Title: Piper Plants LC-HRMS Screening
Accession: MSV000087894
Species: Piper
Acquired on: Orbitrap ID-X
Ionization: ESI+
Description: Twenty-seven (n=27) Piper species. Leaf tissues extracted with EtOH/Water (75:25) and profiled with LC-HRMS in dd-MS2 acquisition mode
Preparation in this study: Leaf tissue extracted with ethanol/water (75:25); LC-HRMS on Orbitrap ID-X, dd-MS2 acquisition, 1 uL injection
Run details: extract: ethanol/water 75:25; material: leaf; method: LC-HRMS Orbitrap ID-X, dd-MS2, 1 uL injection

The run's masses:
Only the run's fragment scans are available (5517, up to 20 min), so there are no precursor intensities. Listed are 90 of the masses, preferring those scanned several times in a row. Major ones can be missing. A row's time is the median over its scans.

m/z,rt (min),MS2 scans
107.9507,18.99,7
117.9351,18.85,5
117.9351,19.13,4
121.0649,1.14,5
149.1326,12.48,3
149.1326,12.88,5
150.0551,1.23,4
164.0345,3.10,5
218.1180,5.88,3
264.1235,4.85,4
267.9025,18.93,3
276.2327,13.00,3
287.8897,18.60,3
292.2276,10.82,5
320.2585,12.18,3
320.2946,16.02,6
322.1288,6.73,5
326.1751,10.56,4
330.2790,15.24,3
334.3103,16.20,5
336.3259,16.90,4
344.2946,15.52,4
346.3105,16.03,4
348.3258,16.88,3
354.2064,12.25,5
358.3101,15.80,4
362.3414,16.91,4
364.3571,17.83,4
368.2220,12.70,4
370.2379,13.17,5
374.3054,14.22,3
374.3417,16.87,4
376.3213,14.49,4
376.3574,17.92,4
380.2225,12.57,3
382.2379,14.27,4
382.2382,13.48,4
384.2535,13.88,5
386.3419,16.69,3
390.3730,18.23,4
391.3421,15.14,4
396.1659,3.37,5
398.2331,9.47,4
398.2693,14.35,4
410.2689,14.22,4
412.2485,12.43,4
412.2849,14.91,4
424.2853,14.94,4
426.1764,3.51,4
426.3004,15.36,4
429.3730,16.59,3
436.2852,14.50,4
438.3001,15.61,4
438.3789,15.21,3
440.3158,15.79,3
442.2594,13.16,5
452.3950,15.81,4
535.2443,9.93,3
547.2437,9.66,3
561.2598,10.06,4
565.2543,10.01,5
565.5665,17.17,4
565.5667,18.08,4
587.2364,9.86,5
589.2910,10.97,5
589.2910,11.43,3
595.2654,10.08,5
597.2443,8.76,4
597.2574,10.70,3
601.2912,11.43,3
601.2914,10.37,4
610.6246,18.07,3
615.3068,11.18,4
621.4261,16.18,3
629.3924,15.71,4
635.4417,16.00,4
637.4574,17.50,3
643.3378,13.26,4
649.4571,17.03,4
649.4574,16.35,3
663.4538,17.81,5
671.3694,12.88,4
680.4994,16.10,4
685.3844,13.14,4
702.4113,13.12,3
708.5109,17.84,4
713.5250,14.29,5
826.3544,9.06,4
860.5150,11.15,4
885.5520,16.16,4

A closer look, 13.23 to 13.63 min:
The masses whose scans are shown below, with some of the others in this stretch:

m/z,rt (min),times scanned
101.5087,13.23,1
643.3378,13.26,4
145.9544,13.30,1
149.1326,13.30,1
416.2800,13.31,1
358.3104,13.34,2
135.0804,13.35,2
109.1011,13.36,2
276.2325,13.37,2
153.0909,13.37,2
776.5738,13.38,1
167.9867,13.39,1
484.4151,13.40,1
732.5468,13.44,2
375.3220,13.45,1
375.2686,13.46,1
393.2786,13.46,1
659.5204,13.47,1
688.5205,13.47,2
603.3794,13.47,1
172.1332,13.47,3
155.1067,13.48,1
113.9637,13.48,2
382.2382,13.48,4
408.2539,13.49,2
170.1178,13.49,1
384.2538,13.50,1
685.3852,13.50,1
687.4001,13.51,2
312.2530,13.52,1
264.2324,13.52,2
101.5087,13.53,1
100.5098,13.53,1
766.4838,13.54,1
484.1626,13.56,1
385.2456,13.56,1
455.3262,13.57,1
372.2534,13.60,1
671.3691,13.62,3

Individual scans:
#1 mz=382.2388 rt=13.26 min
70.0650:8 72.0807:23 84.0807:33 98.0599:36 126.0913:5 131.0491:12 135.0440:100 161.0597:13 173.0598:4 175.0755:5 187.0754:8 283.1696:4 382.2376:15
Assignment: The ion is C24H32NO3+. Confidence 1.00.
Annotated peaks:
- 70.0650 = C4H8N+
- 72.0807 = C4H10N+
- 84.0807 = C5H10N+
- 98.0599 = C5H8NO+
- 126.0913 = C7H12NO+
- 131.0491 = C9H7O+
- 135.0440 = C8H7O2+
- 161.0597 = C10H9O2+
- 173.0598 = C11H9O2+
- 175.0755 = C11H11O2+
- 187.0754 = C12H11O2+
- 283.1696 = C19H23O2+ (C5H9NO lost)
- 382.2376 = C24H32NO3+ precursor

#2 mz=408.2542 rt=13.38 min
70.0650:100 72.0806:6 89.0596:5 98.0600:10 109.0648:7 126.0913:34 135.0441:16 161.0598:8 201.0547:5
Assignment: The ion is C26H34NO3+. Another ion of the same compound would help confirm this. Confidence 0.94.
Annotated peaks:
- 70.0650 = C4H8N+
- 72.0806 = C4H10N+
- 98.0600 = C5H8NO+
- 109.0648 = C7H9O+
- 126.0913 = C7H12NO+
- 135.0441 = C8H7O2+
- 161.0598 = C10H9O2+
- 201.0547 = C12H9O3+

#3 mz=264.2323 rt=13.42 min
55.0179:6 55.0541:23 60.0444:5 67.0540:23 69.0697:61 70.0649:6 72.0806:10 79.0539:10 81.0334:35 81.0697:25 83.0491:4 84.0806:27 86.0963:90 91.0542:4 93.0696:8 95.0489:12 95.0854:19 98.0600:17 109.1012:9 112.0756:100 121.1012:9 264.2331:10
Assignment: A weak lead: FA 12:2 amide of piperidine, C17H29NO, [M+H]+. Confidence 0.73.
Annotated peaks:
- 55.0179 = C3H3O+
- 55.0541 = C4H7+
- 60.0444 = C2H6NO+
- 67.0540 = C5H7+
- 69.0697 = C5H9+
- 70.0649 = C4H8N+
- 72.0806 = C4H10N+
- 79.0539 = C6H7+
- 81.0334 = C5H5O+
- 81.0697 = C6H9+
- 83.0491 = C5H7O+
- 84.0806 = C5H10N+
- 86.0963 = C5H12N+
- 91.0542 = C7H7+
- 93.0696 = C7H9+
- 95.0489 = C6H7O+
- 95.0854 = C7H11+
- 98.0600 = C5H8NO+
- 109.1012 = C8H13+
- 112.0756 = C6H10NO+
- 121.1012 = C9H13+
- 264.2331 = C17H30NO+ precursor

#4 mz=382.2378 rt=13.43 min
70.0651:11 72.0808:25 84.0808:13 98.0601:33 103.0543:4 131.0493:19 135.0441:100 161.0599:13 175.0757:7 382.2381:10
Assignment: Tentatively O=C(C=CC=CCCCCCCC=Cc1ccc2c(c1)OCO2)N1CCCC1 or a related isomer (C24H31NO3, [M+H]+). Confidence 0.52.
Ranked candidates for C24H31NO3 [M+H]+:
- O=C(C=CC=CCCCCCCC=Cc1ccc2c(c1)OCO2)N1CCCC1 0.16
- CC(C)CNC(=O)C=CC=CC=CCCCCC=Cc1ccc2c(c1)OCO2 (in silico) 0.04
- something else 0.80
Annotated peaks:
- 70.0651 = C4H8N+
- 72.0808 = C4H10N+
- 84.0808 = C5H10N+
- 98.0601 = C5H8NO+
- 103.0543 = C8H7+
- 131.0493 = C9H7O+
- 135.0441 = C8H7O2+
- 161.0599 = C10H9O2+
- 175.0757 = C11H11O2+
- 382.2381 = C24H32NO3+ precursor

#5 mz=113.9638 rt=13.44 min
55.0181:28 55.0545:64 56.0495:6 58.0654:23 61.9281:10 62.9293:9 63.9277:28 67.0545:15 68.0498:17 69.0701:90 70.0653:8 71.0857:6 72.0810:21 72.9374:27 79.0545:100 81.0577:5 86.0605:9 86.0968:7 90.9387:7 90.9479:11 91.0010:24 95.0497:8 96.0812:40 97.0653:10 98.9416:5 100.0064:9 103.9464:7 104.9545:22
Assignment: Formula: undetermined. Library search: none.

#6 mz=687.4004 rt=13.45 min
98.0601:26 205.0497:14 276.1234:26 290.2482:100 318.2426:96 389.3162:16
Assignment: Small ions: 98.0601 C5H8NO+. Ranked ion formulas (unconfirmed): C41H55N2O7+, score 0.12. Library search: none.

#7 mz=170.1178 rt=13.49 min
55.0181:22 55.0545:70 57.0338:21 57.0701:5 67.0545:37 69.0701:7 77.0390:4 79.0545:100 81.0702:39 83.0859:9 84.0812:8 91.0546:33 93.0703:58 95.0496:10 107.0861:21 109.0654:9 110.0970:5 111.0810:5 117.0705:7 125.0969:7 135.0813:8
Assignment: The ion is C9H16NO2+. Confidence 0.99.
Annotated peaks:
- 55.0181 = C3H3O+
- 55.0545 = C4H7+
- 57.0338 = C3H5O+
- 57.0701 = C4H9+
- 67.0545 = C5H7+
- 69.0701 = C5H9+
- 77.0390 = C6H5+
- 79.0545 = C6H7+ (C3H9NO2 lost)
- 81.0702 = C6H9+ (C3H7NO2 lost)
- 83.0859 = C6H11+ (C3H5NO2 lost)
- 84.0812 = C5H10N+ (C4H6O2 lost)
- 91.0546 = C7H7+
- 93.0703 = C7H9+ (C2H7NO2 lost)
- 95.0496 = C6H7O+ (C3H9NO lost)
- 107.0861 = C8H11+ (CH5NO2 lost)
- 109.0654 = C7H9O+ (C2H7NO lost)
- 110.0970 = C7H12N+ (C2H4O2 lost)
- 111.0810 = C7H11O+ (C2H5NO lost)
- 117.0705 = C9H9+ (2 H2O + NH3 lost)
- 125.0969 = C8H13O+ (CH3NO lost)
- 135.0813 = C9H11O+ (H2O + NH3 lost)

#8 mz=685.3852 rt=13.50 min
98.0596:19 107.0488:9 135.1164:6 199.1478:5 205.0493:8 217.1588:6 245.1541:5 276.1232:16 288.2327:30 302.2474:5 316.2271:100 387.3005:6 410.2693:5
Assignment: Small ions: 135.1164 C10H15+, 107.0488 C7H7O+, 98.0596 C5H8NO+. Ranked ion formulas (unconfirmed): C41H53N2O7+, score 0.12. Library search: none.

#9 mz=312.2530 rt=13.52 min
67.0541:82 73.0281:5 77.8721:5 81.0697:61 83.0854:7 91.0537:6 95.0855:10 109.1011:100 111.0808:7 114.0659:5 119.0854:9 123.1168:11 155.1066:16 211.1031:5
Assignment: The ion is C18H34NO3+. Confidence 0.99.
Annotated peaks:
- 67.0541 = C5H7+
- 73.0281 = C3H5O2+
- 81.0697 = C6H9+
- 83.0854 = C6H11+
- 91.0537 = C7H7+
- 95.0855 = C7H11+
- 109.1011 = C8H13+
- 111.0808 = C7H11O+
- 119.0854 = C9H11+
- 123.1168 = C9H15+
- 155.1066 = C9H15O2+

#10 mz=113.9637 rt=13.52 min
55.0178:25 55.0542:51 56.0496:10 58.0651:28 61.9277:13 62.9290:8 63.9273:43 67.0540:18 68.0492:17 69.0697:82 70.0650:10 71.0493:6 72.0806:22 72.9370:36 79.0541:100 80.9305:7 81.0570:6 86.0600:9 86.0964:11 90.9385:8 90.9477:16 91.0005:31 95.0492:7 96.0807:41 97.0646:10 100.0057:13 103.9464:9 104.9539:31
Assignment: Formula: undetermined. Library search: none.

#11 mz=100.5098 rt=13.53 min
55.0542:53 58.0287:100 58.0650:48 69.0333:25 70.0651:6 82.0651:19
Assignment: Formula: undetermined. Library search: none.

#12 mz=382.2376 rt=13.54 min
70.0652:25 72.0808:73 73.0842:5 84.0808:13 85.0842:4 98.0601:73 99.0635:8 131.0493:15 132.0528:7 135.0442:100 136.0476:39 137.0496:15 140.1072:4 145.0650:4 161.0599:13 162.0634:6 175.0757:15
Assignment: Tentatively O=C(C=CC=CCCCCCCC=Cc1ccc2c(c1)OCO2)N1CCCC1 or a related isomer (C24H31NO3, [M+H]+). Confidence 0.55.
Annotated peaks:
- 70.0652 = C4H8N+
- 72.0808 = C4H10N+
- 84.0808 = C5H10N+
- 98.0601 = C5H8NO+
- 131.0493 = C9H7O+
- 135.0442 = C8H7O2+
- 140.1072 = C8H14NO+
- 145.0650 = C10H9O+
- 161.0599 = C10H9O2+
- 175.0757 = C11H11O2+

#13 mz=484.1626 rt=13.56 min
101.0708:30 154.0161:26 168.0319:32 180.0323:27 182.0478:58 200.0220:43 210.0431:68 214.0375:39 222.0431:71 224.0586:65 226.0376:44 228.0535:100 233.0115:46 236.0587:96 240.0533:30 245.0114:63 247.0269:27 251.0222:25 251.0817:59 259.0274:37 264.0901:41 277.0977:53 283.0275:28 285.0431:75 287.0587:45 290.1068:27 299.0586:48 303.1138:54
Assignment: Small ions: 101.0708 C4H9N2O+. Ranked ion formulas (unconfirmed): C21H27N5NaO5S+, score 0.25. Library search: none.

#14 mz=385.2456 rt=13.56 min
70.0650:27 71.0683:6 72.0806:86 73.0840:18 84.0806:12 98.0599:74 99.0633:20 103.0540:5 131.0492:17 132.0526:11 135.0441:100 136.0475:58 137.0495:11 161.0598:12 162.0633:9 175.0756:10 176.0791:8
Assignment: Small ions: 98.0599 C5H8NO+, 84.0806 C5H10N+, 72.0806 C4H10N+, 70.0650 C4H8N+. Commonly read as 70.0650 (proline immonium), though other structures fit. Formula: undetermined. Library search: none.

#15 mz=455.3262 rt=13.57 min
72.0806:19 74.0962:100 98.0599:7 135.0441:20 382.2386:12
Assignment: Small ions: 98.0599 C5H8NO+, 74.0962 C4H12N+, 72.0806 C4H10N+. Ranked ion formulas (unconfirmed): C28H43N2O3+, score 0.47. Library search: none.

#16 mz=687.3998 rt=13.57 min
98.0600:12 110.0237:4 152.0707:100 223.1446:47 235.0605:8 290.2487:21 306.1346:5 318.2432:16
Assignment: Small ions: 152.0707 C8H10NO2+, 98.0600 C5H8NO+. Formula: undetermined. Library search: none.

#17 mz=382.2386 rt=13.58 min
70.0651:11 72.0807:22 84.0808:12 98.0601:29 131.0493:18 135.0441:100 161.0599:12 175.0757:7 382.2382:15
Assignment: The ion is C24H32NO3+. Confidence 1.00.
Annotated peaks:
- 70.0651 = C4H8N+
- 72.0807 = C4H10N+
- 84.0808 = C5H10N+
- 98.0601 = C5H8NO+
- 131.0493 = C9H7O+
- 135.0441 = C8H7O2+
- 161.0599 = C10H9O2+
- 175.0757 = C11H11O2+
- 382.2382 = C24H32NO3+ precursor

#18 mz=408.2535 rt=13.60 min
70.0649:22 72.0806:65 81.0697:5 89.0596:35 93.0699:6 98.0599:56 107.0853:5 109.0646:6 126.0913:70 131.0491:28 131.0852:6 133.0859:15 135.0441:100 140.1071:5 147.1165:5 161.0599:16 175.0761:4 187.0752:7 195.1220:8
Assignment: C26H34NO3+; most likely C26H33NO3 as [M+H]+. No structure assigned. Confidence 0.94.
Annotated peaks:
- 70.0649 = C4H8N+
- 72.0806 = C4H10N+
- 81.0697 = C6H9+
- 93.0699 = C7H9+
- 98.0599 = C5H8NO+
- 107.0853 = C8H11+
- 109.0646 = C7H9O+
- 126.0913 = C7H12NO+
- 131.0491 = C9H7O+
- 131.0852 = C10H11+
- 135.0441 = C8H7O2+
- 140.1071 = C8H14NO+
- 147.1165 = C11H15+
- 161.0599 = C10H9O2+
- 175.0761 = C11H11O2+
- 187.0752 = C12H11O2+

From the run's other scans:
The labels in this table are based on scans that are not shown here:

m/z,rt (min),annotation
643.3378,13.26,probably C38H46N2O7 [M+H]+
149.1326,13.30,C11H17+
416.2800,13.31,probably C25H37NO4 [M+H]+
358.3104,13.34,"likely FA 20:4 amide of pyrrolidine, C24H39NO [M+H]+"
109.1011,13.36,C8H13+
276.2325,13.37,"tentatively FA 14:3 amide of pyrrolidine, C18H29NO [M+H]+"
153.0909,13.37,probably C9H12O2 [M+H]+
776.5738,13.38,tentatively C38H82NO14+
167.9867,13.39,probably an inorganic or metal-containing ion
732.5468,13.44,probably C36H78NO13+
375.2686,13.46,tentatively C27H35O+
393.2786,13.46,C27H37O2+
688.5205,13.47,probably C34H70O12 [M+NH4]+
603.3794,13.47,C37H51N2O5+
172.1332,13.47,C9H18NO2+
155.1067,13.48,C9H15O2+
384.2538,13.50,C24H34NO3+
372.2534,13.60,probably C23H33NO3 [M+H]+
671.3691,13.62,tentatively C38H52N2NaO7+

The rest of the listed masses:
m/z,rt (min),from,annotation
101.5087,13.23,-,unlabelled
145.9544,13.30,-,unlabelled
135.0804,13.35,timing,probably [M+H-H2O]+ of the molecule that gives 153.0909 (C9H12O2)
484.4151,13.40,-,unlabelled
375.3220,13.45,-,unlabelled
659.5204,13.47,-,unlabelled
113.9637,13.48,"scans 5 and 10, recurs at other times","unlabelled (perhaps background, or a peak's tail)"
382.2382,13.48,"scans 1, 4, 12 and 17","tentatively O=C(C=CC=CCCCCCCC=Cc1ccc2c(c1)OCO2)N1CCCC1 or an isomer, C24H31NO3 [M+H]+"
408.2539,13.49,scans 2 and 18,probably C26H33NO3 [M+H]+
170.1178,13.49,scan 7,C9H16NO2+
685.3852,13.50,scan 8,unlabelled
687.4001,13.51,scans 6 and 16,unlabelled
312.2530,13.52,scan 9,C18H34NO3+
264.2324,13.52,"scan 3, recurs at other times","tentatively FA 12:2 amide of piperidine, C17H29NO [M+H]+ (perhaps background, or a peak's tail)"
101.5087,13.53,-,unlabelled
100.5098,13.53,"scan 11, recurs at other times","unlabelled (perhaps background, or a peak's tail)"
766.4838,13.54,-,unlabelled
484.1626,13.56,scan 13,unlabelled
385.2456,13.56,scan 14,unlabelled
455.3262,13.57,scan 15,unlabelled

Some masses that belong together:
- At 13.37 min, 2 masses probably come from one molecule, C9H12O2: 153.0909 [M+H]+ and 135.0804 [M+H-H2O]+.